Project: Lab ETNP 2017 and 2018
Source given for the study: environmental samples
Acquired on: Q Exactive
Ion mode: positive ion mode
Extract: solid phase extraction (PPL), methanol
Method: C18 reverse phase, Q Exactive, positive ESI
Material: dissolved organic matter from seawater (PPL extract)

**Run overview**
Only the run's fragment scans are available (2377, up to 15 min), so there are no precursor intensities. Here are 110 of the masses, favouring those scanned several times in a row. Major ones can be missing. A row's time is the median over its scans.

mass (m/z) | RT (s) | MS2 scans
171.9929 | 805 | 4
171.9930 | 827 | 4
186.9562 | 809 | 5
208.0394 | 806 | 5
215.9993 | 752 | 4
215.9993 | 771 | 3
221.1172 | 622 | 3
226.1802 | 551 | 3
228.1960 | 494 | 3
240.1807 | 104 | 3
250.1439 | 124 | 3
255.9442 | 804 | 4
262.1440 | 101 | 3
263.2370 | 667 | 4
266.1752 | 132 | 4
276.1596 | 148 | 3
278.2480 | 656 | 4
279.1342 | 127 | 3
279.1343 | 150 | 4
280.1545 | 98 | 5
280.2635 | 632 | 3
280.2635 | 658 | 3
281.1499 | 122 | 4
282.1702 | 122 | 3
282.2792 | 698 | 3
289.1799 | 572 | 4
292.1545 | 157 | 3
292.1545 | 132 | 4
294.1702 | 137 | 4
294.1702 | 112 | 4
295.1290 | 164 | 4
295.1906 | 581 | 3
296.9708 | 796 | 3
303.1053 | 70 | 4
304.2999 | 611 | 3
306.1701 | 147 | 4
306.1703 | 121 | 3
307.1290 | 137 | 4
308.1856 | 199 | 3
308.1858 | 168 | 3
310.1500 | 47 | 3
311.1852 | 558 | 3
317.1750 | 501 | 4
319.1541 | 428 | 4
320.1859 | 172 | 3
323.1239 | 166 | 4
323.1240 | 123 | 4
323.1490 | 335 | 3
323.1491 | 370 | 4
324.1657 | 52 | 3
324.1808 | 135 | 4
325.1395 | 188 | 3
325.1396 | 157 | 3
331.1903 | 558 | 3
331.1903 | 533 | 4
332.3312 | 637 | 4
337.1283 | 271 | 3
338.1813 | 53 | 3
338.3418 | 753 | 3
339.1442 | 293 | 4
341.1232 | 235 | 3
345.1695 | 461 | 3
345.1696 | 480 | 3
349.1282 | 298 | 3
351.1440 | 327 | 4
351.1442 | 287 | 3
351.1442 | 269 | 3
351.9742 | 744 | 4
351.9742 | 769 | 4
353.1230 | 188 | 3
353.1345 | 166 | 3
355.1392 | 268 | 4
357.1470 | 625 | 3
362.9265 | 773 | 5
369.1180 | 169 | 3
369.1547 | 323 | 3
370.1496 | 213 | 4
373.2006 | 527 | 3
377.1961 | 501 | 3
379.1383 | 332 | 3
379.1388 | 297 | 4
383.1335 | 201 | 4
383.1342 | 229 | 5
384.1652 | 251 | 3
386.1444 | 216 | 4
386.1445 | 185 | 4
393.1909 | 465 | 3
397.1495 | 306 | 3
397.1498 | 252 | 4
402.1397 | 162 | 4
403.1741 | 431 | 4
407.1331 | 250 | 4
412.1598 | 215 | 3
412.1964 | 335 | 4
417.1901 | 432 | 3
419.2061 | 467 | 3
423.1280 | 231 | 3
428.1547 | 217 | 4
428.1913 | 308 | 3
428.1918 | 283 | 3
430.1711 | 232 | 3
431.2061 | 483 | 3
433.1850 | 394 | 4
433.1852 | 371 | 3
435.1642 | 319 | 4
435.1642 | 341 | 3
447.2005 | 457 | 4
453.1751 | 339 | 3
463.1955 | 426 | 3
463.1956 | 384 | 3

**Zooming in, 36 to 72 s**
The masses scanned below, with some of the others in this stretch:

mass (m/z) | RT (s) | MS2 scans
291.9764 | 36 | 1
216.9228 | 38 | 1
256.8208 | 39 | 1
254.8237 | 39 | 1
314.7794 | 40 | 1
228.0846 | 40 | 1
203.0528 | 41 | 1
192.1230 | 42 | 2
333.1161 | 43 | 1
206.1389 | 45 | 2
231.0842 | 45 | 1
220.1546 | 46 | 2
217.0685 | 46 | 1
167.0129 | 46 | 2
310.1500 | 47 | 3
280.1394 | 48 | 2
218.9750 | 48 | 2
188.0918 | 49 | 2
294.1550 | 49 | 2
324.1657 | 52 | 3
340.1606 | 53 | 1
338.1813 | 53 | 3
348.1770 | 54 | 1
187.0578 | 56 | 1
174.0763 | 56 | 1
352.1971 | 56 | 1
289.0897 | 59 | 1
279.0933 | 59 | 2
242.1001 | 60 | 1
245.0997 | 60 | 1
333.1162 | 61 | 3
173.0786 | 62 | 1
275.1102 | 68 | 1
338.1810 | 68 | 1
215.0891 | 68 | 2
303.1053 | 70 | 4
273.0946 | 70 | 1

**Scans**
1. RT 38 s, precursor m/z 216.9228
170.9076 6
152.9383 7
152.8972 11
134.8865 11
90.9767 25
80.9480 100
Reads as salt cluster ion (C2O2ClF3Na3+). Confidence 0.97.

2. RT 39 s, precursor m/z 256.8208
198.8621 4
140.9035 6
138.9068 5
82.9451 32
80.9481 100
Likely inorganic or metal-containing ion. Confidence 0.80.

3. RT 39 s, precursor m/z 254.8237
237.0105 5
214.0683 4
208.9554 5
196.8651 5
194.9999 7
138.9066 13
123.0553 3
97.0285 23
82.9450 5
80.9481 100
Reads as salt cluster ion (Cl4Na5+). Confidence 0.96.

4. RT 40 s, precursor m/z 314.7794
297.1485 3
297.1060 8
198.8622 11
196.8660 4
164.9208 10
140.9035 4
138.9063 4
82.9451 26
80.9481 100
Likely inorganic or metal-containing ion. Confidence 0.80.

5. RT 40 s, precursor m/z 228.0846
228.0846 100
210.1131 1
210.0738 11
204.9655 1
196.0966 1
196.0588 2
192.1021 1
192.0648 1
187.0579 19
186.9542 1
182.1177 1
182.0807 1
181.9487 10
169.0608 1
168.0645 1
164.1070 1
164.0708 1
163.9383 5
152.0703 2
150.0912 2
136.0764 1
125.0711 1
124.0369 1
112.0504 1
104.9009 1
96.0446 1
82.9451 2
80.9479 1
Ion C8H15NNaO5+, likely [M+Na]+ of C8H15NO5; structure open. A better scan would help confirm this. Confidence 0.81.
Assigned peaks:
  228.0846 C8H15NNaO5+ precursor
  210.0738 C8H13NNaO4+ (loss of H2O)
  196.0588 C7H11NNaO4+ (loss of CH4O)
  187.0579 C6H12NaO5+ (loss of C2H3N)
  152.0703 C8H10NO2+
  124.0369 C4H7NNaO2+
  96.0446 C5H6NO+

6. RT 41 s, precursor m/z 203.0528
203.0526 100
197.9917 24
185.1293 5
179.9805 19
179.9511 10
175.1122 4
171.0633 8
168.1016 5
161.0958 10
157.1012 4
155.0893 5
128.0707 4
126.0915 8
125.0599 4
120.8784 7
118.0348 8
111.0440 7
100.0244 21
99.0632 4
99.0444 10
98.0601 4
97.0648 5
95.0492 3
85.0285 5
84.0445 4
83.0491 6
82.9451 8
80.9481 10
Ion formula C6H12NaO6+; adduct and structure open. A better scan would help confirm this.

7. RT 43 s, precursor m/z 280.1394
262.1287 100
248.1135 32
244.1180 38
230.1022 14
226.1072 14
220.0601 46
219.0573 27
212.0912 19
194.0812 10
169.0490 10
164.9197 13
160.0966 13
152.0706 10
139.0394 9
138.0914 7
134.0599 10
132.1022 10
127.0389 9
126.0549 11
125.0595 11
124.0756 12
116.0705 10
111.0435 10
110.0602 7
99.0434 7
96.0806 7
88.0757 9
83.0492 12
Ion C11H22NO7+, likely [M+H]+ of C11H21NO7; structure open. Confidence 0.84.
Assigned peaks:
  262.1287 C11H20NO6+ (loss of H2O)
  248.1135 C10H18NO6+ (loss of CH4O)
  244.1180 C11H18NO5+ (loss of 2 H2O)
  230.1022 C10H16NO5+
  226.1072 C11H16NO4+ (loss of 3 H2O)
  212.0912 C10H14NO4+
  194.0812 C10H12NO3+
  169.0490 C8H9O4+
  160.0966 C7H14NO3+
  152.0706 C8H10NO2+
  139.0394 C7H7O3+
  138.0914 C8H12NO+
  134.0599 C8H8NO+
  132.1022 C6H14NO2+
  127.0389 C6H7O3+
  126.0549 C6H8NO2+
  125.0595 C7H9O2+
  124.0756 C7H10NO+
  116.0705 C5H10NO2+
  111.0435 C6H7O2+
  110.0602 C6H8NO+
  99.0434 C5H7O2+
  96.0806 C6H10N+
  88.0757 C4H10NO+
  83.0492 C5H7O+

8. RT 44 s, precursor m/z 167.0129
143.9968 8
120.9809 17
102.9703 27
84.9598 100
Likely inorganic or metal-containing ion. Confidence 0.80.

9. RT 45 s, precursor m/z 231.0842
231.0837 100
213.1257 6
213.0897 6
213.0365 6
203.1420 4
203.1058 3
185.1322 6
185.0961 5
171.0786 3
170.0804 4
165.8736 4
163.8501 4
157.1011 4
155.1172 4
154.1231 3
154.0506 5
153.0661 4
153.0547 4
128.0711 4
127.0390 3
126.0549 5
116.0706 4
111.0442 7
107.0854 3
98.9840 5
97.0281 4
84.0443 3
Best ion formula, uncertain: C8H16NaO6+. A better scan would help confirm this.

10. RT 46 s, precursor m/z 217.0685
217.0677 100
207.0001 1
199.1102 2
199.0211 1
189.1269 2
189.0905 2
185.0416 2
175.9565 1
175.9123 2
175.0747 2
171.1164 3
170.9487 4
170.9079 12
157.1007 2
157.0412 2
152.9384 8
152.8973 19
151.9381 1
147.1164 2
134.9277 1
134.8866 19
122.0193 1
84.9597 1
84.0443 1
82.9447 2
Best ion formula, uncertain: C7H14NaO6+. A better scan would help confirm this.

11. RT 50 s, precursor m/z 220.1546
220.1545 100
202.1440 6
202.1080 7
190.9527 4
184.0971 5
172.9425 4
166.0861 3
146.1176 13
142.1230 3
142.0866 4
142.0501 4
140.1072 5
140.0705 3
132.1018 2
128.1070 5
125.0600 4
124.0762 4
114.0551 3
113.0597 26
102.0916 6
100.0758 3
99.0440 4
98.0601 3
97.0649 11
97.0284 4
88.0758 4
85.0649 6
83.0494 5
Ion C10H22NO4+, likely [M+H]+ of C10H21NO4; structure open. Confidence 0.86.
Assigned peaks:
  220.1545 C10H22NO4+ precursor
  202.1440 C10H20NO3+ (loss of H2O)
  146.1176 C7H16NO2+ (loss of C3H6O2)
  142.1230 C8H16NO+ (loss of C2H6O3)
  142.0866 C7H12NO2+
  140.1072 C8H14NO+
  140.0705 C7H10NO2+
  132.1018 C6H14NO2+ (loss of C4H8O2)
  128.1070 C7H14NO+ (loss of C3H8O3)
  125.0600 C7H9O2+
  124.0762 C7H10NO+
  114.0551 C5H8NO2+
  113.0597 C6H9O2+
  102.0916 C5H12NO+
  100.0758 C5H10NO+
  99.0440 C5H7O2+
  98.0601 C5H8NO+
  97.0649 C6H9O+
  97.0284 C5H5O2+
  88.0758 C4H10NO+
  85.0649 C5H9O+
  83.0494 C5H7O+

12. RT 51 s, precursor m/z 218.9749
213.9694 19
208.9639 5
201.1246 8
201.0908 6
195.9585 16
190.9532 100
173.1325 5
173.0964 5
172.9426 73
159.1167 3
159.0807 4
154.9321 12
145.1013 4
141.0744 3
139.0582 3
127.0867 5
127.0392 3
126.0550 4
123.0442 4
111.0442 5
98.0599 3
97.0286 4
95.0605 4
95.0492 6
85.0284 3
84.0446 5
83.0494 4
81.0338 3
Likely inorganic or metal-containing ion. Confidence 0.80.

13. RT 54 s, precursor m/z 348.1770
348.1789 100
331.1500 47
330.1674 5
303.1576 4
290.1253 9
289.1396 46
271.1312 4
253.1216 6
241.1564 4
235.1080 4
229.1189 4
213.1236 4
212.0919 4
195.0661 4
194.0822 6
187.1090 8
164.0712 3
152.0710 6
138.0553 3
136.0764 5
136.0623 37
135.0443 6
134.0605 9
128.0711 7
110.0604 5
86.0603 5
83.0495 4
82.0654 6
Precursor loses NH3 to 331.1500, H2O to 330.1674. Small ions: 152.0710 C8H10NO2+, 138.0553 C7H8NO2+, 136.0623 C5H6N5+, 128.0711 C6H10NO2+, 110.0604 C6H8NO+, 86.0603 C4H8NO+, 83.0495 C5H7O+, 82.0654 C5H8N+. Commonly read as 136.0623 (protonated adenine), though other structures fit. Formula: undetermined. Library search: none.

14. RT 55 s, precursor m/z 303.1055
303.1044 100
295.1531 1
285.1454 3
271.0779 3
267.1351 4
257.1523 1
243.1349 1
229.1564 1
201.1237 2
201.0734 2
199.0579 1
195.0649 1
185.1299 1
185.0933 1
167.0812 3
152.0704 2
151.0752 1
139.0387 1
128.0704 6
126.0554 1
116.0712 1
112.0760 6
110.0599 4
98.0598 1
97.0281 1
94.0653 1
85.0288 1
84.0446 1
Small ions: 167.0812 C8H11N2O2+, 152.0704 C8H10NO2+, 139.0387 C7H7O3+, 128.0704 C6H10NO2+, 126.0554 C6H8NO2+, 112.0760 C6H10NO+, 110.0599 C6H8NO+, 98.0598 C5H8NO+, 97.0281 C5H5O2+, 94.0653 C6H8N+, 85.0288 C4H5O2+, 84.0446 C4H6NO+. Commonly read as 84.0446 (glutamate or glutamine fragment), though other structures fit. Formula: undetermined. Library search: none.

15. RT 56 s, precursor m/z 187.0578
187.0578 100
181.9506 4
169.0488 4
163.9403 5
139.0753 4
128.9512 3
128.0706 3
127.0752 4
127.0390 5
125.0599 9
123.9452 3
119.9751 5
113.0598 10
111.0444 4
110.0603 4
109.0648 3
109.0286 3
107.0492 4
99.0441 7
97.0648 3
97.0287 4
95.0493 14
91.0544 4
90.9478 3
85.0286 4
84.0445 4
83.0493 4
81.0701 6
Ion C6H12NaO5+, likely [M+Na]+ of C6H12O5; structure open.

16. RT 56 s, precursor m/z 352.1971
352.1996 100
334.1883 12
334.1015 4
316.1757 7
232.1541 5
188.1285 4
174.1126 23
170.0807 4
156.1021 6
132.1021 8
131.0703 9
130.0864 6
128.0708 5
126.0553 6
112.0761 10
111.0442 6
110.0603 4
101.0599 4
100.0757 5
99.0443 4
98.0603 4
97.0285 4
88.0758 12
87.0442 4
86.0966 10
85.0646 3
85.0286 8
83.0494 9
Precursor loses 2 H2O to 316.1757. Small ions: 174.1126 C8H16NO3+, 156.1021 C8H14NO2+, 132.1021 C6H14NO2+, 131.0703 C6H11O3+, 130.0864 C6H12NO2+, 128.0708 C6H10NO2+, 126.0553 C6H8NO2+, 112.0761 C6H10NO+, 111.0442 C6H7O2+, 110.0603 C6H8NO+, 101.0599 C5H9O2+, 100.0757 C5H10NO+, 99.0443 C5H7O2+, 98.0603 C5H8NO+, 97.0285 C5H5O2+, 88.0758 C4H10NO+, 87.0442 C4H7O2+, 86.0966 C5H12N+, 85.0646 C5H9O+, 85.0286 C4H5O2+, 83.0494 C5H7O+. Commonly read as 86.0966 (leucine or isoleucine immonium), though other structures fit. Formula: undetermined. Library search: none.

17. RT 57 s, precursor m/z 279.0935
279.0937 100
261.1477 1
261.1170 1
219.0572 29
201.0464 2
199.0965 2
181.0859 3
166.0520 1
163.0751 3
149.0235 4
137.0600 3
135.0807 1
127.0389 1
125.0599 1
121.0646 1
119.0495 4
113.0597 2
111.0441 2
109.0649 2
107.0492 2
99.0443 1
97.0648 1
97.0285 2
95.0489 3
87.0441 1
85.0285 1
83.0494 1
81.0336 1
Best ion formula, uncertain: C18H16OP+.

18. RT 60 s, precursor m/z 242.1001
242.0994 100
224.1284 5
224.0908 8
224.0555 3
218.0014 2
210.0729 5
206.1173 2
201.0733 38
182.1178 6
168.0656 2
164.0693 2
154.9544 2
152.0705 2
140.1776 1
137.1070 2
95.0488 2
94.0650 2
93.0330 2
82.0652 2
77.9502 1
Best ion formula, uncertain: C9H17NNaO5+. A better scan would help confirm this. Confidence 0.75.
Assigned peaks:
  242.0994 C9H17NNaO5+ precursor
  210.0729 C8H13NNaO4+ (loss of CH4O)
  201.0733 C7H14NaO5+ (loss of C2H3N)
  168.0656 C8H10NO3+
  164.0693 C7H11NNaO2+ (loss of C2H6O3)
  152.0705 C8H10NO2+
  95.0488 C6H7O+
  94.0650 C6H8N+
  93.0330 C6H5O+
  82.0652 C5H8N+

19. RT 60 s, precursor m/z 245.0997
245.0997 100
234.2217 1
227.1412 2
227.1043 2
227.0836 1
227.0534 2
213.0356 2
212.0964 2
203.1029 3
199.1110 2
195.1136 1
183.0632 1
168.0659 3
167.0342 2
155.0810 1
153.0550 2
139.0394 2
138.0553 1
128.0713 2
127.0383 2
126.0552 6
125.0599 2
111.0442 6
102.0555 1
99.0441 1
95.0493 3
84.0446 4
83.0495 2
Best ion formula, uncertain: C9H18NaO6+. A better scan would help confirm this.

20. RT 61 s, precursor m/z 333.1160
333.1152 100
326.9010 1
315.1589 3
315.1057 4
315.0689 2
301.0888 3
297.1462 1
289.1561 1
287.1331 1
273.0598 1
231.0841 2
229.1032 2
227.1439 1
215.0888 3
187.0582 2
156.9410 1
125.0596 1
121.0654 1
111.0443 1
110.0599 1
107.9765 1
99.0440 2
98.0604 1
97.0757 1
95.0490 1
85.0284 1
Best ion formula, uncertain: C12H22NaO9+. A better scan would help confirm this. Confidence 0.77.
Assigned peaks:
  333.1152 C12H22NaO9+ precursor
  315.1057 C12H20NaO8+ (loss of H2O)
  301.0888 C11H18NaO8+ (loss of CH4O)
  231.0841 C8H16NaO6+
  215.0888 C8H16NaO5+
  187.0582 C6H12NaO5+
  125.0596 C7H9O2+
  121.0654 C8H9O+
  111.0443 C6H7O2+
  99.0440 C5H7O2+
  95.0490 C6H7O+
  85.0284 C4H5O2+
Candidates for C12H22O9 [M+Na]+, with the chance of each:
  CC1OC(OC2OC(C)C(O)C(O)C2O)C(O)C(O)C1O: 0.13
  CC1OC(OC2C(CO)OCC(O)C2O)C(O)C(O)C1O: 0.10
  alpha-Rhap-(1->3)-Rhap, CC1OC(OC2C(O)C(C)OC(O)C2O)C(O)C(O)C1O: 0.06
  CC1OC(OC2C(O)CC(CO)OC2O)C(O)C(O)C1O: 0.05
  CC1OC(OC2C(CO)OC(CO)C2O)C(O)C(O)C1O: 0.05
  not listed: 0.61

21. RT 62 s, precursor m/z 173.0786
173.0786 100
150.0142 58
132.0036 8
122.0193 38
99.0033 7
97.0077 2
Best ion formula, uncertain: C6H14NaO4+.

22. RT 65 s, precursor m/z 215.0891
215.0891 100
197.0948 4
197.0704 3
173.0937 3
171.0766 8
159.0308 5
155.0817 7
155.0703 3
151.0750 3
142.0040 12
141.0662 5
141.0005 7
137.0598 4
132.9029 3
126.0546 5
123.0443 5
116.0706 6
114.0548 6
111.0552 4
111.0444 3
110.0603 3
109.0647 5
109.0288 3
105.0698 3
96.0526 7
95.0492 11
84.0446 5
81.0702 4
Best ion formula, uncertain: C8H16NaO5+.

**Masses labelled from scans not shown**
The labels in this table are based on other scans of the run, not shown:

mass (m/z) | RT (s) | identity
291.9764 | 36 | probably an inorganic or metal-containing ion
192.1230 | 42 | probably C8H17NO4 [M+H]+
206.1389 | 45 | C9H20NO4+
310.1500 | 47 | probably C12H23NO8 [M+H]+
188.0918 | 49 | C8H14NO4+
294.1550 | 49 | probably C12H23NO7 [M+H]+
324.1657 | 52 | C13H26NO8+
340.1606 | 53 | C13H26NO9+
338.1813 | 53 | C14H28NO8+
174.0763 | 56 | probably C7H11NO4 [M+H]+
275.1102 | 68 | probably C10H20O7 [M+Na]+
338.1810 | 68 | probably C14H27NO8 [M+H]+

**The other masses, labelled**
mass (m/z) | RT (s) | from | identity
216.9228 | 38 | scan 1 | probably a salt cluster ion
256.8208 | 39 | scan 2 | probably an inorganic or metal-containing ion
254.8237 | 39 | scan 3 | probably a salt cluster ion
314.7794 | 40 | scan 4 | probably an inorganic or metal-containing ion
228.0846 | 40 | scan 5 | probably C8H15NO5 [M+Na]+
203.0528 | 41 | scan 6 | probably C6H12NaO6+
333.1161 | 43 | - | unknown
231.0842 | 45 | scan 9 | tentatively C8H16NaO6+
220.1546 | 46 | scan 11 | probably C10H21NO4 [M+H]+
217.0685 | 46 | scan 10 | tentatively C7H14NaO6+
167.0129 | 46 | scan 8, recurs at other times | probably an inorganic or metal-containing ion (perhaps background, or a peak's tail)
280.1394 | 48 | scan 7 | probably C11H21NO7 [M+H]+
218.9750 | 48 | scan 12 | probably an inorganic or metal-containing ion
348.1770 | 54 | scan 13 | unknown
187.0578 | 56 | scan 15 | probably C6H12O5 [M+Na]+
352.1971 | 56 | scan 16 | unknown
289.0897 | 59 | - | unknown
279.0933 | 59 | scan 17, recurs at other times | tentatively C18H16OP+ (perhaps background, or a peak's tail)
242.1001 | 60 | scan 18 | tentatively C9H17NNaO5+
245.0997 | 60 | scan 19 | tentatively C9H18NaO6+
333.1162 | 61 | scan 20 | tentatively C12H22NaO9+
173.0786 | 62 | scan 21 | tentatively C6H14NaO4+
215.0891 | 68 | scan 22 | tentatively C8H16NaO5+
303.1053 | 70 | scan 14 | unknown
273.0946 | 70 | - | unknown